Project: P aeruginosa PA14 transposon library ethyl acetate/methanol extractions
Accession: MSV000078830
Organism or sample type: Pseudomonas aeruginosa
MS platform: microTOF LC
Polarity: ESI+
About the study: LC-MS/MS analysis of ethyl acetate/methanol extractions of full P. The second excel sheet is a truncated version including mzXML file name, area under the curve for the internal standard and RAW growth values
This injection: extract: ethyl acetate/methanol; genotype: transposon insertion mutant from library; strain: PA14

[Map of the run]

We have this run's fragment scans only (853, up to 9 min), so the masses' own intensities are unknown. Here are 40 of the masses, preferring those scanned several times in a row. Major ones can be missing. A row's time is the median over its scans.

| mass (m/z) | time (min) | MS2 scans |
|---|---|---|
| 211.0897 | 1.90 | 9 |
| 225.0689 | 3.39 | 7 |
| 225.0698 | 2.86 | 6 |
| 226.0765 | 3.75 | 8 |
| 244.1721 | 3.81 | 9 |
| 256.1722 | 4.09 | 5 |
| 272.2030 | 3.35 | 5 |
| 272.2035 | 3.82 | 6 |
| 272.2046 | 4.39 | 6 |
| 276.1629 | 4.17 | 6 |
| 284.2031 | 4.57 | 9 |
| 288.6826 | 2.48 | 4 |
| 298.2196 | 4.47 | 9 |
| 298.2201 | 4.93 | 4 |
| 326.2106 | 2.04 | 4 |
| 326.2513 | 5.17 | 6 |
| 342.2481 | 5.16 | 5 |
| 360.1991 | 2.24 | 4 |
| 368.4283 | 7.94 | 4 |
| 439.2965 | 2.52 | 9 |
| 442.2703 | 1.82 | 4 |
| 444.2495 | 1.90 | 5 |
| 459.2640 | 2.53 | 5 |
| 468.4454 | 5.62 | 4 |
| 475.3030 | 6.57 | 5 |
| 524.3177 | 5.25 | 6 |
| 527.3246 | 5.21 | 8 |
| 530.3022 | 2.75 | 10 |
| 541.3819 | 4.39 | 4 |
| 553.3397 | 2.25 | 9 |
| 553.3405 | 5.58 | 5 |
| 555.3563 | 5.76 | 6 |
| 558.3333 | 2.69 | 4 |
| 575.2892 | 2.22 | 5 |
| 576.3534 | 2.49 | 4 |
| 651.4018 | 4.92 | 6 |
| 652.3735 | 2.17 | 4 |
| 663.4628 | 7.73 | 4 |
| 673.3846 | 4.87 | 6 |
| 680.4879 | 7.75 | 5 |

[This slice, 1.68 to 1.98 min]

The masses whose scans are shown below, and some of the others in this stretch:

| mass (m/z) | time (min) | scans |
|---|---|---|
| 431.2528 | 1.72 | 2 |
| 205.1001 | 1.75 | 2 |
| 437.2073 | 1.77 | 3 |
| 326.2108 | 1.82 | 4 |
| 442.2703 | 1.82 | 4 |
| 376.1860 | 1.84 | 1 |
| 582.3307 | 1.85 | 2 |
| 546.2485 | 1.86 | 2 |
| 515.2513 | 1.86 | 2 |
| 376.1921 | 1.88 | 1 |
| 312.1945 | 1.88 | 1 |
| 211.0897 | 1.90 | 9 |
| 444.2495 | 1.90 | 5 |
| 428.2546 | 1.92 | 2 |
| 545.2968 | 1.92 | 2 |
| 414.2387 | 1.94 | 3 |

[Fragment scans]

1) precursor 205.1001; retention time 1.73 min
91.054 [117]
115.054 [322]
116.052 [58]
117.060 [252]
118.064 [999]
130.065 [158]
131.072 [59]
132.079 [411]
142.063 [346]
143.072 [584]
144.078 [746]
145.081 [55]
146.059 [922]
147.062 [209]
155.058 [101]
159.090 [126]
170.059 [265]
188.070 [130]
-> [M+H]+ of C11H12N2O2, probably Tryptophan, NC(Cc1c[nH]c2ccccc12)C(=O)O.
Ranked candidates for C11H12N2O2 [M+H]+:
- Tryptophan, NC(Cc1c[nH]c2ccccc12)C(=O)O: 0.72
- none of these: 0.28
Assigned peaks:
- 91.054: C7H7+
- 115.054: C9H7+
- 118.064: C8H8N+ from *c1c[nH]c2ccccc12
- 130.065: C9H8N+ indolylmethyl (quinolinium)
- 132.079: C9H10N+ from *Cc1c[nH]c2ccccc12
- 146.059: C9H8NO+
- 170.059: C11H8NO+
- 188.070: C11H10NO2+

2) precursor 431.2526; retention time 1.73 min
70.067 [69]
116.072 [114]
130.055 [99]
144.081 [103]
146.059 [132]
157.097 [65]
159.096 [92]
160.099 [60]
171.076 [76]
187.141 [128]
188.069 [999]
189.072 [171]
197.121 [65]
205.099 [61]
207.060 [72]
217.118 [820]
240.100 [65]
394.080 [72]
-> Likely formula C19H34N4O7 ([M+H]+, ion C19H35N4O7+). A better scan would help confirm this.
Assigned peaks:
- 116.072: C5H10NO2+
- 144.081: C10H10N+
- 146.059: C9H8NO+
- 157.097: C7H13N2O2+
- 171.076: C7H11N2O3+
- 207.060: C6H11N2O6+
- 217.118: C9H17N2O4+
- 240.100: C10H14N3O4+

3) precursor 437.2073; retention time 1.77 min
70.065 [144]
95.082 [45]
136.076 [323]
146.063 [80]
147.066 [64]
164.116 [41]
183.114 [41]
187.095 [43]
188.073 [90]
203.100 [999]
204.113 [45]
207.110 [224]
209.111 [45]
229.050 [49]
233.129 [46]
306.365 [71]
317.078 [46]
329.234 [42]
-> The ion is C20H29N4O7+. A better scan would help confirm this.

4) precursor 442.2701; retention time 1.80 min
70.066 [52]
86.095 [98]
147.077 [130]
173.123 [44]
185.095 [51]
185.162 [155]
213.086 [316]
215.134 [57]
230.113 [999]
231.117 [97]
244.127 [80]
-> Best ion formula, uncertain: C20H36N5O6+. A better scan would help confirm this.
Assigned peaks:
- 70.066: C4H8N+
- 86.095: C5H12N+
- 147.077: C5H11N2O3+
- 185.095: C13H13O+
- 230.113: C9H16N3O4+

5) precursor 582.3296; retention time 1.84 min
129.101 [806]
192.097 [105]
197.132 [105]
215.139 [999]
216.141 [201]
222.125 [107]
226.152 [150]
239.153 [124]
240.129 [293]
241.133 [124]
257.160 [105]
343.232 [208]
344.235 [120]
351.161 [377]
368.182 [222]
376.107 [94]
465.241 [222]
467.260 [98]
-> Likely formula C26H43N7O8 ([M+H]+, ion C26H44N7O8+). A better scan would help confirm this.
Ranked candidates for C26H43N7O8 [M+H]+:
- CC(C)C(NC(=O)C1CCCN1C(=O)C(CCCCN)NC(=O)C(CCC(N)=O)NC(=O)C1CCC(=O)N1)C(=O)O (in silico): 0.15
- none of these: 0.85
Assigned peaks:
- 197.132: C15H17+
- 215.139: C10H19N2O3+
- 222.125: C11H16N3O2+
- 226.152: C6H20N5O4+
- 240.129: C6H18N5O5+
- 351.161: C11H23N6O7+
- 368.182: C17H26N3O6+
- 465.241: C21H33N6O6+

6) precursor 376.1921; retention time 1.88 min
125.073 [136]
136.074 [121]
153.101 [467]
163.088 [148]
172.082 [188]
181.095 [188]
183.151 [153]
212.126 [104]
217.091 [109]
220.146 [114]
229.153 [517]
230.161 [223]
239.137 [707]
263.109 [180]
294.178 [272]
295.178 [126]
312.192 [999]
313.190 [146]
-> Best ion formula, uncertain: C16H30N3O5S+. This spectrum alone may not be enough to confirm it.
Assigned peaks:
- 153.101: C8H13N2O+
- 181.095: C9H13N2O2+
- 183.151: C10H19N2O+
- 217.091: C10H17O3S+
- 229.153: C11H21N2O3+
- 239.137: C12H19N2O3+
- 294.178: C15H24N3O3+

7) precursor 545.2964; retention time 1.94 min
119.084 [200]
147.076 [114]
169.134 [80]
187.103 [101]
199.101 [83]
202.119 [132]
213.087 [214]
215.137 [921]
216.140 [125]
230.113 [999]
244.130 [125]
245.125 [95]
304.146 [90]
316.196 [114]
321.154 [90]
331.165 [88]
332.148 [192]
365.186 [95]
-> Likely formula C23H40N6O9 ([M+H]+, ion C23H41N6O9+). A better scan would help confirm this.
Ranked candidates for C23H40N6O9 [M+H]+:
- CC(C)C(NC(=O)C1CCCN1C(=O)C(NC(=O)C(CCC(N)=O)NC(=O)C(N)C(C)O)C(C)O)C(=O)O (in silico): 0.19
- none of these: 0.81
Assigned peaks:
- 119.084: C9H11+
- 147.076: C5H11N2O3+
- 169.134: C9H17N2O+
- 202.119: C8H16N3O3+
- 230.113: C9H16N3O4+
- 245.125: C9H17N4O4+
- 304.146: C7H22N5O8+
- 316.196: C13H26N5O4+
- 332.148: C13H22N3O7+

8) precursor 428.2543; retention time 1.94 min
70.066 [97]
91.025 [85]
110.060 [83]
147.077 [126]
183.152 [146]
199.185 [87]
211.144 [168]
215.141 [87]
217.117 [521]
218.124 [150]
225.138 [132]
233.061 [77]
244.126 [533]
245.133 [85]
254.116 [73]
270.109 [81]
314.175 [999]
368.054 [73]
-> Likely formula C19H33N5O6 ([M+H]+, ion C19H34N5O6+). A better scan would help confirm this.
Ranked candidates for C19H33N5O6 [M+H]+:
- CCC(C)C(NC(=O)C(C)N)C(=O)N1CCCC1C(=O)NC(CCC(N)=O)C(=O)O (in silico): 0.11
- CC(C)CC(NC(=O)C(C)N)C(=O)N1CCCC1C(=O)NC(CCC(N)=O)C(=O)O (in silico): 0.07
- none of these: 0.82
Assigned peaks:
- 70.066: C4H8N+
- 110.060: C6H8NO+
- 147.077: C5H11N2O3+
- 211.144: C11H19N2O2+
- 218.124: C7H16N5O3+
- 225.138: C15H17N2+
- 233.061: C16H9O2+
- 244.126: C5H18N5O6+
- 270.109: C11H16N3O5+

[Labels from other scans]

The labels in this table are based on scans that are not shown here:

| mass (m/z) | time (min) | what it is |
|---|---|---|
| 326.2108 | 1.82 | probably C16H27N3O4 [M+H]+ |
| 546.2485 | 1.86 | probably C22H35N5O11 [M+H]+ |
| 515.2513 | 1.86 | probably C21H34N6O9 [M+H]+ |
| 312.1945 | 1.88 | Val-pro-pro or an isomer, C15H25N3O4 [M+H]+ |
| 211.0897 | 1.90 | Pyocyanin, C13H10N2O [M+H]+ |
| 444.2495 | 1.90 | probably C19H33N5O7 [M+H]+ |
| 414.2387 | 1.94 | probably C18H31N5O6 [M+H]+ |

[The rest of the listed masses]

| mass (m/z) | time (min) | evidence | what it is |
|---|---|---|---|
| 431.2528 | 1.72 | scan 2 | probably C19H34N4O7 [M+H]+ |
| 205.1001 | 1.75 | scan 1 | likely Tryptophan, C11H12N2O2 [M+H]+ |
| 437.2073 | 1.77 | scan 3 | probably C20H29N4O7+ |
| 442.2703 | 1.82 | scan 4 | tentatively C20H36N5O6+ |
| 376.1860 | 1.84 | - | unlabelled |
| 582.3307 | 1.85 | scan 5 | probably C26H43N7O8 [M+H]+ |
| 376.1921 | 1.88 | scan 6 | tentatively C16H30N3O5S+ |
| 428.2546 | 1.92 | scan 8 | probably C19H33N5O6 [M+H]+ |
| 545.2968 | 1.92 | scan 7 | probably C23H40N6O9 [M+H]+ |